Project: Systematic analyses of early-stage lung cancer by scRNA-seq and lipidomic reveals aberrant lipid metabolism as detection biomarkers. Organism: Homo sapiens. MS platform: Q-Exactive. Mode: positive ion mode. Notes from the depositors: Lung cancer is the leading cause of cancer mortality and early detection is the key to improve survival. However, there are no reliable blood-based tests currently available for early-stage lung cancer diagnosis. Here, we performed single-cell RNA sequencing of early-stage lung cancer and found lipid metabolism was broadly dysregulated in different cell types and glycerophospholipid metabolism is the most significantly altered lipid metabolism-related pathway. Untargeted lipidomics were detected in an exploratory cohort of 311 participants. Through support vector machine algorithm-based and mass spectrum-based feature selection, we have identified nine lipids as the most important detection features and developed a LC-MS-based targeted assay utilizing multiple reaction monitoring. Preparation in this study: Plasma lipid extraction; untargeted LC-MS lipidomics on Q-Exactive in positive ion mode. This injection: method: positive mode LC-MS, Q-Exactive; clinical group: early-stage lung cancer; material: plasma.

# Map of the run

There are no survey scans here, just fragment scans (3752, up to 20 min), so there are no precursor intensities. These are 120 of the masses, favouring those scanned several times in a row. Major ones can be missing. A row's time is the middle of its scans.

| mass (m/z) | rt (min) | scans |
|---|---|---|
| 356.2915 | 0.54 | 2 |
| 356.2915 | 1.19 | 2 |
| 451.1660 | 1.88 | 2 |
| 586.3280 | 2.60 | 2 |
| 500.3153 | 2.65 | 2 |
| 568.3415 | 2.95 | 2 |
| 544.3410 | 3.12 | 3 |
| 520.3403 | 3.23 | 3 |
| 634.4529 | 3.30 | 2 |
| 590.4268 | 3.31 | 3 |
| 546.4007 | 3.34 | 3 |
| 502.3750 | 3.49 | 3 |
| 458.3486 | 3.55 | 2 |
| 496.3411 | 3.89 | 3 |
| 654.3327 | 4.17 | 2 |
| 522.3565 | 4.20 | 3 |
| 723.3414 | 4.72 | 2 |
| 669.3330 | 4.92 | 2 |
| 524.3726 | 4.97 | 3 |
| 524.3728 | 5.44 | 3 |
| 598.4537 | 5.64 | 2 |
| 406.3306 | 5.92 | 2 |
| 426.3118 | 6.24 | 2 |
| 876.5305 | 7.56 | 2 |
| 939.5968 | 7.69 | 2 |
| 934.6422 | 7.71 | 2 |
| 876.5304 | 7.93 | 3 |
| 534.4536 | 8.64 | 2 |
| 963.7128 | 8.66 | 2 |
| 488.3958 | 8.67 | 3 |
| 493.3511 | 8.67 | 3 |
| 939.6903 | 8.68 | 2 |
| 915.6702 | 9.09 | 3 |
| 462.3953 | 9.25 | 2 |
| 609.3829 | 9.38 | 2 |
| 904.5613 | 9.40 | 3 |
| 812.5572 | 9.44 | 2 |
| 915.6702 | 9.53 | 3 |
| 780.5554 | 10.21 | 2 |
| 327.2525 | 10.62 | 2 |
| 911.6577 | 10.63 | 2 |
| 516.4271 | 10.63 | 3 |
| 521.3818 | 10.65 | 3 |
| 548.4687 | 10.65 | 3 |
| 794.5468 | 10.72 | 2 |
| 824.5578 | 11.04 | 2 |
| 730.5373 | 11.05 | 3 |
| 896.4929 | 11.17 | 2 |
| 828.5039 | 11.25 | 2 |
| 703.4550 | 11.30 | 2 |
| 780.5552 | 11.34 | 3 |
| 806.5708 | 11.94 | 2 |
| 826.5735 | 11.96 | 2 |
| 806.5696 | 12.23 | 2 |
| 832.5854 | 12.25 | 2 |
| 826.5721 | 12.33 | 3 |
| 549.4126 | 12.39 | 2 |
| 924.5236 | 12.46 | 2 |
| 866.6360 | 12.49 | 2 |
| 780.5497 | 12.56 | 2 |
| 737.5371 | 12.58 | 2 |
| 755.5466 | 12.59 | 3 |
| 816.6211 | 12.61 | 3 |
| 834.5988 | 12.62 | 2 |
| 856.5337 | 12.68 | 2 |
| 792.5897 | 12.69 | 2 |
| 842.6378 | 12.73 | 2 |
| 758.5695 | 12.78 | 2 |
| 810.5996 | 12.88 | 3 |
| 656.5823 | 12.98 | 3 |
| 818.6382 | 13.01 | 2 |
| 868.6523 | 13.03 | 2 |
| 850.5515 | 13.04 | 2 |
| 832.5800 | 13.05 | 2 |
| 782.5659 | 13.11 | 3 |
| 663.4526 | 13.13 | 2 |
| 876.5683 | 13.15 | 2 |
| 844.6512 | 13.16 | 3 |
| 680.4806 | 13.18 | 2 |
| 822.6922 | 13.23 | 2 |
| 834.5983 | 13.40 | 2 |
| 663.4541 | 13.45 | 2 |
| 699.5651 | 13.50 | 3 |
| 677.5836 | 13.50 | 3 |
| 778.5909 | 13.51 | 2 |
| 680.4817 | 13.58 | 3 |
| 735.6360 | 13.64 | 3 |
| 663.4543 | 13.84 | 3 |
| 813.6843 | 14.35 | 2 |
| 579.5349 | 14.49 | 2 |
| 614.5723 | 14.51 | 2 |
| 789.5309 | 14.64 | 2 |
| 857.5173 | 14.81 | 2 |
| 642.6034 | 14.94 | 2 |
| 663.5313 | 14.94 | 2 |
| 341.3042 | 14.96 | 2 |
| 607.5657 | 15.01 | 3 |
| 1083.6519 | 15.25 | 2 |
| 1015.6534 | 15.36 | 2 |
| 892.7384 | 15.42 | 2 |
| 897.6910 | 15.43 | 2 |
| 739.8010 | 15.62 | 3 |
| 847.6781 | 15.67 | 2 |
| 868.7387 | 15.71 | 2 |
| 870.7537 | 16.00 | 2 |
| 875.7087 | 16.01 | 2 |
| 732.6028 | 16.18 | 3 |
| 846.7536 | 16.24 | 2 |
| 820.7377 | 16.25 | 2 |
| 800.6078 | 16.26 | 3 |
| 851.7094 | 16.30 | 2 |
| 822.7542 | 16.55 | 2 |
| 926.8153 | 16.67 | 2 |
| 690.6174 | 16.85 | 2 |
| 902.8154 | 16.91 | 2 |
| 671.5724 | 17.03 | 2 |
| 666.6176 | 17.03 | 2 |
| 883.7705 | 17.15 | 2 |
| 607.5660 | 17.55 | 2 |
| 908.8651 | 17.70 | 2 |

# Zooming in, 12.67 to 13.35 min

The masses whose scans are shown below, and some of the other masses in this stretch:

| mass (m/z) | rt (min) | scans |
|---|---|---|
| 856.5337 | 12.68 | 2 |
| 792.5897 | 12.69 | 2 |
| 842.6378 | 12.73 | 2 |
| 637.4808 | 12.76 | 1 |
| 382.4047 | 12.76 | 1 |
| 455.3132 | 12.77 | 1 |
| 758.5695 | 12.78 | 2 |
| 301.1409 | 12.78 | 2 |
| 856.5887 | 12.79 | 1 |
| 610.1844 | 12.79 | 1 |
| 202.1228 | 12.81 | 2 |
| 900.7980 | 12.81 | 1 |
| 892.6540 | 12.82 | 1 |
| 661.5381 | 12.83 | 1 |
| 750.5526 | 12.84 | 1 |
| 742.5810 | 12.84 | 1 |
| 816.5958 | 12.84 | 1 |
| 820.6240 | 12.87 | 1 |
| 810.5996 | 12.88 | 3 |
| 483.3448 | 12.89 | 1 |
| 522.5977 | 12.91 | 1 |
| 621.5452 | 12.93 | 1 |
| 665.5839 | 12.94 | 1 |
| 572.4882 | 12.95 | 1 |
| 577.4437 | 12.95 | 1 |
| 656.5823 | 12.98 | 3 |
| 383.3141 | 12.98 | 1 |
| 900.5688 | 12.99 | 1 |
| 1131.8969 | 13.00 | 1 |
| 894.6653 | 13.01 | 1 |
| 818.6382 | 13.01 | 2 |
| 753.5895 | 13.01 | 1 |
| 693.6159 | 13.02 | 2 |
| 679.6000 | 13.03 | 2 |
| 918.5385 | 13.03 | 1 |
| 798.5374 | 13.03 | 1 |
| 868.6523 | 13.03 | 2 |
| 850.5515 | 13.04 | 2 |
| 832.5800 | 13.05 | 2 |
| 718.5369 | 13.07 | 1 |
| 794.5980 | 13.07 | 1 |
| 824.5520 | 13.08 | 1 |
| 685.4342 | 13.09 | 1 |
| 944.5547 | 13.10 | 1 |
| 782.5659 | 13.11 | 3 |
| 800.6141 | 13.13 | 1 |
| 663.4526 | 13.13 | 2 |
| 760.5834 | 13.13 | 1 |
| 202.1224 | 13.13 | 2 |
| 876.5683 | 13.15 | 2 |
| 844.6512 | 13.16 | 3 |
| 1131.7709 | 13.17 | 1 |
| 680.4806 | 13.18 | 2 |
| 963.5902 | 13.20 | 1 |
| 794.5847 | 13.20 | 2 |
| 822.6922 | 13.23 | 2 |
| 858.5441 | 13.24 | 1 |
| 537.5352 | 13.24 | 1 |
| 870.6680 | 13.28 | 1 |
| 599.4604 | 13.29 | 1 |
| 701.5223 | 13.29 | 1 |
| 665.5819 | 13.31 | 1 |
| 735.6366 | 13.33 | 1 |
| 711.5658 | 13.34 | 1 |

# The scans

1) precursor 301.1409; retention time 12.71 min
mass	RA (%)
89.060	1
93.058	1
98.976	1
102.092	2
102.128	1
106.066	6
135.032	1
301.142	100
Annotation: By mass alone: 106.066 C7H8N+, 102.128 C6H16N+, 89.060 C4H9O2+. Often a marker: 89.060 (polyethylene glycol unit); isomers are possible.

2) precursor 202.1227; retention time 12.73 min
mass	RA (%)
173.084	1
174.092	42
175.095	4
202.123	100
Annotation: [M+H]+ of C13H15NO; best candidate, uncertain: 6-ethoxy-2,4-dimethylquinoline, CCOc1ccc2nc(C)cc(C)c2c1. Class: Quinolines and derivatives.
Chance of each structure for C13H15NO [M+H]+: 6-ethoxy-2,4-dimethylquinoline, CCOc1ccc2nc(C)cc(C)c2c1: 0.67; something else: 0.33
Fragment ions: 174.092 = C11H12NO+; 202.123 = precursor

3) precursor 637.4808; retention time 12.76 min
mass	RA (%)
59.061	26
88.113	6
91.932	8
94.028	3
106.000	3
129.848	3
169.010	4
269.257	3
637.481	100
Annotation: The ion is C39H66NaO5+. Another ion of the same compound would help confirm this.

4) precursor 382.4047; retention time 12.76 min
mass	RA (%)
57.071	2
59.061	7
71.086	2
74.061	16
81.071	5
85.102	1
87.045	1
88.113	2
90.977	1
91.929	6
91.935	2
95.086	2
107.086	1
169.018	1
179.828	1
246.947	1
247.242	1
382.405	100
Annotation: Ion formula probably C25H52NO+.
Chance of each structure for C25H51NO [M+H]+: N-docosylpropanamide, CCCCCCCCCCCCCCCCCCCCCCNC(=O)CC: 0.36; something else: 0.64
Fragment ions: 57.071 = C4H9+; 71.086 = C5H11+; 74.061 = C3H8NO+; 81.071 = C6H9+; 85.102 = C6H13+; 88.113 = C5H14N+; 95.086 = C7H11+; 107.086 = C8H11+; 382.405 = precursor

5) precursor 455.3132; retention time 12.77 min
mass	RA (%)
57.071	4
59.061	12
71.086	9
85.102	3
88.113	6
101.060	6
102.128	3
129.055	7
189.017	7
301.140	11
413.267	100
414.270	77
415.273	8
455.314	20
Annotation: Ion formula probably C27H44NaO4+.
Chance of each structure for C27H44O4 [M+Na]+: 1-O-hexadecyl 2-O-propan-2-yl benzene-1,2-dicarboxylate, CCCCCCCCCCCCCCCCOC(=O)c1ccccc1C(=O)OC(C)C: 0.29; something else: 0.71
Fragment ions: 71.086 = C5H11+; 101.060 = C5H9O2+; 129.055 = C6H9O3+; 189.017 = C8H6NaO4+; 301.140 = C16H22NaO4+; 413.267 = C24H38NaO4+; 455.314 = precursor

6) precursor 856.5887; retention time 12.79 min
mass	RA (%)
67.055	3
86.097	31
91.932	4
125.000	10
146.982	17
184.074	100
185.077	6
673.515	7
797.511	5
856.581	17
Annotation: Ion formula probably C48H84NNaO8P+. A better scan would help confirm this.
Fragment ions: 86.097 = C5H12N+; 146.982 = C2H5NaO4P+; 797.511 = C45H75NaO8P+; 856.581 = precursor

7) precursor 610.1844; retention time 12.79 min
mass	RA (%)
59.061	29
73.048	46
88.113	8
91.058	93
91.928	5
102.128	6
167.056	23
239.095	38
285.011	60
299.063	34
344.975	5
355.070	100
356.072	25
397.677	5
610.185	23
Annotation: Likely siloxane background ion.

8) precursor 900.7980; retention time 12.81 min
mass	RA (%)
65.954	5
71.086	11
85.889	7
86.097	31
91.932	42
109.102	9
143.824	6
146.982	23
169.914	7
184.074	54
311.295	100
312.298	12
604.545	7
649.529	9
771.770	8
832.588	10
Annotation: By mass alone: 109.102 C8H13+, 86.097 C5H12N+, 71.086 C5H11+.

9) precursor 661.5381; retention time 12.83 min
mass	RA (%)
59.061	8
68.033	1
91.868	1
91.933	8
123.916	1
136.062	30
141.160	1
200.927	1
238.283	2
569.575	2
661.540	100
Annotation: Ion formula probably C39H74NaO6+. A better scan would help confirm this.

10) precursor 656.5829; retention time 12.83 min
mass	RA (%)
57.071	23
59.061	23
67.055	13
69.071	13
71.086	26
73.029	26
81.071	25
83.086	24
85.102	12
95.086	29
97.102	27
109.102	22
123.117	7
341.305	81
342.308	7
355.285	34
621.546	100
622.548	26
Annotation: Ion formula probably C39H78NO6+.
Fragment ions: 57.071 = C4H9+; 67.055 = C5H7+; 69.071 = C5H9+; 71.086 = C5H11+; 73.029 = C3H5O2+; 81.071 = C6H9+; 83.086 = C6H11+; 85.102 = C6H13+; 95.086 = C7H11+; 97.102 = C7H13+; 109.102 = C8H13+; 123.117 = C9H15+; 341.305 = C21H41O3+; 355.285 = C21H39O4+; 621.546 = C39H73O5+

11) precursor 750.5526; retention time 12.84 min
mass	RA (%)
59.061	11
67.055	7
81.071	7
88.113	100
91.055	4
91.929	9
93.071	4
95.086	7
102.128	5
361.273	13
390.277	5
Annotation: By mass alone: 102.128 C6H16N+, 95.086 C7H11+, 88.113 C5H14N+, 81.071 C6H9+, 67.055 C5H7+, 59.061 C2H7N2+. Candidate ion formulas, none certain: C43H76NO9+ 0.38.

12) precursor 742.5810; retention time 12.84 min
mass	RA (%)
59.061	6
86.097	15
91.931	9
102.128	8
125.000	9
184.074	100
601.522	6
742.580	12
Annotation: Probably PC O-34:3, C42H80NO7P, as [M+H]+.
Fragment ions: 86.097 = C5H12N+; 102.128 = C6H16N+; 125.000 = C2H6O4P+; 184.074 = C5H15NO4P+; 601.522 = C39H69O4+; 742.580 = precursor

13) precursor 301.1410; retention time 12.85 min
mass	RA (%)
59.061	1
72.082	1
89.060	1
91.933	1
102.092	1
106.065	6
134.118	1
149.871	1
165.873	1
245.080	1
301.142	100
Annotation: Mass differences fit C4H8 to 245.080. By mass alone: 134.118 C6H16NO2+, 106.065 C7H8N+, 89.060 C4H9O2+, 72.082 C4H10N+, 59.061 C2H7N2+. Often a marker: 89.060 (polyethylene glycol unit); isomers are possible. Candidate ion formulas, none certain: C14H17N6O2+ 0.28.

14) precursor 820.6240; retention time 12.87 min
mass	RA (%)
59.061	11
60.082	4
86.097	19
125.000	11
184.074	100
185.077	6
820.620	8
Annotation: C48H87NO7P+; most likely C48H86NO7P as [M+H]+. No structure assigned. Class: Glycerophospholipids.
Fragment ions: 86.097 = C5H12N+; 125.000 = C2H6O4P+; 184.074 = C5H15NO4P+; 820.620 = precursor

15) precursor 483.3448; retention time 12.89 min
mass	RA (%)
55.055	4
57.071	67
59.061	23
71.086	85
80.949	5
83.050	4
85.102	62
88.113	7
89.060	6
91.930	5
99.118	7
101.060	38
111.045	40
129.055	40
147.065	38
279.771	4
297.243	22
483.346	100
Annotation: [M+Na]+ of C29H48O4; a weak lead is 2-O-(8-methylnonyl) 1-O-undecyl benzene-1,2-dicarboxylate, CCCCCCCCCCCOC(=O)c1ccccc1C(=O)OCCCCCCCC(C)C or something close to it. Another ion of the same compound would help confirm this.
Fragment ions: 55.055 = C4H7+; 57.071 = C4H9+; 71.086 = C5H11+; 83.050 = C5H7O+; 85.102 = C6H13+; 99.118 = C7H15+; 101.060 = C5H9O2+; 111.045 = C6H7O2+; 129.055 = C6H9O3+; 147.065 = C6H11O4+; 483.346 = precursor

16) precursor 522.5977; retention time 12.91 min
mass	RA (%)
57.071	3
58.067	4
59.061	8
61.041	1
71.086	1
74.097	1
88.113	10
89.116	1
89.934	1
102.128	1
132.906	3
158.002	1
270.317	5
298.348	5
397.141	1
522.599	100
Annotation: The ion is C36H76N+. Class: Organonitrogen compounds.
Fragment ions: 57.071 = C4H9+; 71.086 = C5H11+; 74.097 = C4H12N+; 88.113 = C5H14N+; 102.128 = C6H16N+; 270.317 = C18H40N+; 298.348 = C20H44N+; 522.599 = precursor

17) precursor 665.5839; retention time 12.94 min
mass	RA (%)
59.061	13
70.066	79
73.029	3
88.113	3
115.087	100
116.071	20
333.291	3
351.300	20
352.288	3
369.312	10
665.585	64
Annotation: C40H77N2O5+; most likely C40H76N2O5 as [M+H]+. No structure assigned. Class: Carboxylic acids and derivatives.
Chance of each structure for C40H76N2O5 [M+H]+: CCCCCCCCCCCCCC(CC(=O)NC(CCCN)C(=O)O)OC(=O)CCCCCCCCCC1CC1CCCCCC: 0.47; CCCCCCCCCC=CCCCCCCCC(=O)OC(CCCCCCCC)CCCCCCC(=O)NC(CCCN)C(=O)O: 0.12; CCCCCCC=CCCCCCCCC(=O)OC(CCCCCCCCCC)CCCCCCCC(=O)NC(CCCN)C(=O)O: 0.03; something else: 0.38
Fragment ions: 59.061 = C2H7N2+; 70.066 = C4H8N+; 115.087 = C5H11N2O+; 116.071 = C5H10NO2+; 351.300 = C21H39N2O2+; 369.312 = C21H41N2O3+; 665.585 = precursor

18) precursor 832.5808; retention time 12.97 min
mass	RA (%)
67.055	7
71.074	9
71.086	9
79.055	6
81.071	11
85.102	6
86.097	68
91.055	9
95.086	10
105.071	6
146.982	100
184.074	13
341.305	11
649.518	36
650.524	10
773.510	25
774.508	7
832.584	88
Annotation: Ion formula probably C46H84NNaO8P+. Class: Glycerophospholipids.
Fragment ions: 67.055 = C5H7+; 71.086 = C5H11+; 79.055 = C6H7+; 81.071 = C6H9+; 85.102 = C6H13+; 86.097 = C5H12N+; 91.055 = C7H7+; 95.086 = C7H11+; 105.071 = C8H9+; 146.982 = C2H5NaO4P+; 341.305 = C21H41O3+; 773.510 = C43H75NaO8P+; 774.508 = C42H74NNaO8P+; 832.584 = precursor

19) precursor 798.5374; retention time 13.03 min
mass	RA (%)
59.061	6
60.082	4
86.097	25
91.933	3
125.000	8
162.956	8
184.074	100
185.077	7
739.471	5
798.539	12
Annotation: By mass alone: 86.097 C5H12N+, 59.061 C2H7N2+.

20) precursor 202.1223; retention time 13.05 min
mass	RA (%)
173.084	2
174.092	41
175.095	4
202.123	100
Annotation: [M+H]+ of C13H15NO; best candidate, uncertain: 6-ethoxy-2,4-dimethylquinoline, CCOc1ccc2nc(C)cc(C)c2c1. Class: Quinolines and derivatives.
Chance of each structure for C13H15NO [M+H]+: 6-ethoxy-2,4-dimethylquinoline, CCOc1ccc2nc(C)cc(C)c2c1: 0.67; something else: 0.33
Fragment ions: 174.092 = C11H12NO+; 202.123 = precursor

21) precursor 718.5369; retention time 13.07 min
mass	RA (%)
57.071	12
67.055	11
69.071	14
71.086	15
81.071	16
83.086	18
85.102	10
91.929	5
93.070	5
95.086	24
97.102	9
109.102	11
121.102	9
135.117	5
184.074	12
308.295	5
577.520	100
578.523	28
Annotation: The ion is C39H77NO8P+. Class: Glycerophospholipids. A better scan would help confirm this.
Fragment ions: 57.071 = C4H9+; 67.055 = C5H7+; 69.071 = C5H9+; 71.086 = C5H11+; 81.071 = C6H9+; 83.086 = C6H11+; 85.102 = C6H13+; 93.070 = C7H9+; 95.086 = C7H11+; 97.102 = C7H13+; 109.102 = C8H13+; 121.102 = C9H13+; 135.117 = C10H15+; 184.074 = C5H15NO4P+; 308.295 = C20H38NO+; 577.520 = C37H69O4+

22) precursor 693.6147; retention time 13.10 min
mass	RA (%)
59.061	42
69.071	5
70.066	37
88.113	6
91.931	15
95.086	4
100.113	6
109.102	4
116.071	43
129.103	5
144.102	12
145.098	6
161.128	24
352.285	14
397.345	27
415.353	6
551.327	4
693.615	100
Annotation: Ion formula probably C42H81N2O5+. The call may need more than this one scan.
Fragment ions: 59.061 = C2H7N2+; 69.071 = C5H9+; 70.066 = C4H8N+; 88.113 = C5H14N+; 95.086 = C7H11+; 100.113 = C6H14N+; 109.102 = C8H13+; 116.071 = C5H10NO2+; 129.103 = C6H13N2O+; 144.102 = C7H14NO2+; 145.098 = C6H13N2O2+; 161.128 = C7H17N2O2+; 352.285 = C21H38NO3+; 397.345 = C23H45N2O3+; 415.353 = C23H47N2O4+; 693.615 = precursor

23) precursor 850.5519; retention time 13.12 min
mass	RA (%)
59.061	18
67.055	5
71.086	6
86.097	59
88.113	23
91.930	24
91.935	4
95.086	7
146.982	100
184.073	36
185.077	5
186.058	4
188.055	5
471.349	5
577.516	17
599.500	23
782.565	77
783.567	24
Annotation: By mass alone: 95.086 C7H11+, 88.113 C5H14N+, 86.097 C5H12N+, 71.086 C5H11+, 67.055 C5H7+, 59.061 C2H7N2+.

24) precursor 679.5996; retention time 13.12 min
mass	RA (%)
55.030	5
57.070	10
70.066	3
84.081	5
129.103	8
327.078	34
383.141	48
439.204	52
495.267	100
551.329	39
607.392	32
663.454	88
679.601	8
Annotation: By mass alone: 57.070 C4H9+, 55.030 C2H3N2+.

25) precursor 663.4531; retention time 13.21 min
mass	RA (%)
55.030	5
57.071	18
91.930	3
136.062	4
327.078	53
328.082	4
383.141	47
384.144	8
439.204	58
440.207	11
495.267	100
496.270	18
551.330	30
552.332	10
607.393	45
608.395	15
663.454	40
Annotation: Tris(2,4-di-tert-butylphenyl)phosphate, C42H63O4P, [M+H]+, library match (level 2). SMILES CC(C)(C)c1ccc(OP(=O)(Oc2ccc(C(C)(C)C)cc2C(C)(C)C)Oc2ccc(C(C)(C)C)cc2C(C)(C)C)c(C(C)(C)C)c1. (Organic acids and derivatives > Organic phosphoric acids and derivatives).
Fragment ions: 327.078 = C18H16O4P+; 383.141 = C22H24O4P+; 439.204 = C26H32O4P+; 495.267 = C30H40O4P+; 551.330 = C34H48O4P+; 607.393 = C38H56O4P+; 663.454 = precursor

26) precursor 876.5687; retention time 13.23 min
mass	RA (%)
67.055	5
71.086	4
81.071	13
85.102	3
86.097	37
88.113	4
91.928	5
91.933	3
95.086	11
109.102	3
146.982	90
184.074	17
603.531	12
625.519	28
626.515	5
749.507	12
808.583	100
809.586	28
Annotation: By mass alone: 95.086 C7H11+, 86.097 C5H12N+, 81.071 C6H9+.

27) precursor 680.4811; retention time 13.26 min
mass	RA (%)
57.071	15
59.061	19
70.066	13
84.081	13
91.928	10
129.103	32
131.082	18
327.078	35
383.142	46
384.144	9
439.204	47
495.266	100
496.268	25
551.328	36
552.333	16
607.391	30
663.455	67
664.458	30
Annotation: Elutes with scan 25, and the two masses fit one molecule, C42H63O4P, as [M+H]+ there and [M+NH4]+ here. [M+NH4]+ of C42H63O4P, probably Tris(2,4-di-tert-butylphenyl)phosphate, CC(C)(C)c1ccc(OP(=O)(Oc2ccc(C(C)(C)C)cc2C(C)(C)C)Oc2ccc(C(C)(C)C)cc2C(C)(C)C)c(C(C)(C)C)c1. Class: Organic phosphoric acids and derivatives.
Chance of each structure for C42H63O4P [M+NH4]+: Tris(2,4-di-tert-butylphenyl)phosphate, CC(C)(C)c1ccc(OP(=O)(Oc2ccc(C(C)(C)C)cc2C(C)(C)C)Oc2ccc(C(C)(C)C)cc2C(C)(C)C)c(C(C)(C)C)c1: 0.82; something else: 0.18
Fragment ions: 57.071 = C4H9+ (piece *C(C)(C)C); 327.078 = C18H16O4P+; 383.142 = C22H24O4P+; 439.204 = C26H32O4P+; 495.266 = C30H40O4P+; 551.328 = C34H48O4P+; 607.391 = C38H56O4P+; 663.455 = C42H64O4P+

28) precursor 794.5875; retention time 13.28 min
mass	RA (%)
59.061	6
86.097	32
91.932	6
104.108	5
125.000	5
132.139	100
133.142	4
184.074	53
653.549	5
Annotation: By mass alone: 132.139 C7H18NO+, 86.097 C5H12N+, 59.061 C2H7N2+.

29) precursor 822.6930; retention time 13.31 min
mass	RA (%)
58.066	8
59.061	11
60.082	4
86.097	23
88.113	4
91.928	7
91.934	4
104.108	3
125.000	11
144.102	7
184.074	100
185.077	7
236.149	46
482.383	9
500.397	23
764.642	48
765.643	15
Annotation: By mass alone: 86.097 C5H12N+, 59.061 C2H7N2+, 58.066 C3H8N+.

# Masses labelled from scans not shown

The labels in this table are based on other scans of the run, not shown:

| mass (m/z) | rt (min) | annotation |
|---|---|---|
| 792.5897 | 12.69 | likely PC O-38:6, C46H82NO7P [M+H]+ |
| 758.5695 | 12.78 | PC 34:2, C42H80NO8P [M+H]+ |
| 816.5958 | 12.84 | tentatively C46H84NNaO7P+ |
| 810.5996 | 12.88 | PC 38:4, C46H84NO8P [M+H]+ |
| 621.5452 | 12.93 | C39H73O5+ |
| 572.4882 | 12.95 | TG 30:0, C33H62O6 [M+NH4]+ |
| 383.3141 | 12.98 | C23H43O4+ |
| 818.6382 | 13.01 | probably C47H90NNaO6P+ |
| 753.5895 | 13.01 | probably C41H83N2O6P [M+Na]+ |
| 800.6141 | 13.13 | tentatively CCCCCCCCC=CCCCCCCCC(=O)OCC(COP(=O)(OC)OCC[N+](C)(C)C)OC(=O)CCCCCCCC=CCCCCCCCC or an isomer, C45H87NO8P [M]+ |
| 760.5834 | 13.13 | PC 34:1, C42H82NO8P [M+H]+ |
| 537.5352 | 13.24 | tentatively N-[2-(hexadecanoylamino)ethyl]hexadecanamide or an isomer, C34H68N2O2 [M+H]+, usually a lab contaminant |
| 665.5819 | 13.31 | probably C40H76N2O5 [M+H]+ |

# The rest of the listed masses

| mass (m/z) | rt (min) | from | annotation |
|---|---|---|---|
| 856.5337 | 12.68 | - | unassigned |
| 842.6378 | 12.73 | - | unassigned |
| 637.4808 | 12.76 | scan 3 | probably C39H66NaO5+ |
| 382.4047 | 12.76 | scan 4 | tentatively C25H52NO+ |
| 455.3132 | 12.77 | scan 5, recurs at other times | tentatively C27H44NaO4+ (perhaps background, or a peak's tail) |
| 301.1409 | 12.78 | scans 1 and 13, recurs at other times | unassigned (perhaps background, or a peak's tail) |
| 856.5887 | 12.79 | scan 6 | tentatively C48H84NNaO8P+ |
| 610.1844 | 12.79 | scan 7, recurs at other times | probably a siloxane background ion (perhaps background, or a peak's tail) |
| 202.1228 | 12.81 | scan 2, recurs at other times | tentatively 6-ethoxy-2,4-dimethylquinoline, C13H15NO [M+H]+ (perhaps background, or a peak's tail) |
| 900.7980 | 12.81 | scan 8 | unassigned |
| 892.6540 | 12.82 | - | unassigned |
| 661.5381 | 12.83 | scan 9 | tentatively C39H74NaO6+ |
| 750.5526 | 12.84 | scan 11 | unassigned |
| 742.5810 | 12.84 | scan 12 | likely PC O-34:3, C42H80NO7P [M+H]+ |
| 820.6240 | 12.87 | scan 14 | probably C48H86NO7P [M+H]+ |
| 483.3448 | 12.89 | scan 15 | tentatively 2-O-(8-methylnonyl) 1-O-undecyl benzene-1,2-dicarboxylate or an isomer, C29H48O4 [M+Na]+, usually a lab contaminant |
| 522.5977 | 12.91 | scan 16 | C36H76N+ |
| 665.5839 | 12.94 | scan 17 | probably C40H76N2O5 [M+H]+ |
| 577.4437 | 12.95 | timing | probably [M+Na]+ of the molecule that gives 572.4882 (TG 30:0) |
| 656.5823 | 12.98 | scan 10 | tentatively C39H78NO6+ |
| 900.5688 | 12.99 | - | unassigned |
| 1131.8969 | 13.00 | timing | probably [2M+Na]+ of the molecule that gives 572.4882 (TG 30:0) |
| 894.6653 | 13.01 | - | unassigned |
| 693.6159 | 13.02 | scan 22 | tentatively C42H81N2O5+ |
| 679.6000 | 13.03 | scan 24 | unassigned |
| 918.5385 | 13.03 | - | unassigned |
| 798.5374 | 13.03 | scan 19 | unassigned |
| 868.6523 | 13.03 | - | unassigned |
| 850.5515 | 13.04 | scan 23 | unassigned |
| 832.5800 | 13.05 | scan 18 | tentatively C46H84NNaO8P+ |
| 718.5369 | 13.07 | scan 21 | probably C39H77NO8P+ |
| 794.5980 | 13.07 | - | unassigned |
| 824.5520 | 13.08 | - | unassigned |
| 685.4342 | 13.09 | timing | probably [M+Na]+ of the molecule that gives 663.4526 (putatively Tris(2,4-di-tert-butylphenyl)phosphate), usually a lab contaminant |
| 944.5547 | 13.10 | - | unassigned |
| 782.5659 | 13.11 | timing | probably [M+Na]+ of the molecule that gives 760.5834 (PC 34:1) |
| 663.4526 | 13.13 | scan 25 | putatively Tris(2,4-di-tert-butylphenyl)phosphate, C42H63O4P [M+H]+, usually a lab contaminant |
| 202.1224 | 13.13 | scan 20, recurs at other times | tentatively 6-ethoxy-2,4-dimethylquinoline, C13H15NO [M+H]+ (perhaps background, or a peak's tail) |
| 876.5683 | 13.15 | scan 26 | unassigned |
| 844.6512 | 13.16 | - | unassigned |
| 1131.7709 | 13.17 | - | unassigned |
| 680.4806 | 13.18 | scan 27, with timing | probably [M+NH4]+ of the molecule that gives 663.4526 (putatively Tris(2,4-di-tert-butylphenyl)phosphate), usually a lab contaminant |
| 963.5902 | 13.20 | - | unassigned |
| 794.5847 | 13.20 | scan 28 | unassigned |
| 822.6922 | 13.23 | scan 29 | unassigned |
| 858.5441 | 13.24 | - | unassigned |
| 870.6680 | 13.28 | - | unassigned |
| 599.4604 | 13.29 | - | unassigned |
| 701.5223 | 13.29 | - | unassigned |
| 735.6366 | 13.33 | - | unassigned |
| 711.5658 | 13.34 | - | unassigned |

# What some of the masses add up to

- At 12.95 min, 3 masses probably come from one molecule, TG 30:0 (C33H62O6): 572.4882 [M+NH4]+, 577.4437 [M+Na]+ and 1131.8969 [2M+Na]+.
- At 13.13 min, 3 masses probably come from one molecule, putatively Tris(2,4-di-tert-butylphenyl)phosphate (C42H63O4P), usually a lab contaminant: 663.4526 [M+H]+, 685.4342 [M+Na]+ and 680.4806 [M+NH4]+.
- At 13.13 min, 2 masses probably come from one molecule, PC 34:1 (C42H82NO8P): 760.5834 [M+H]+ and 782.5659 [M+Na]+.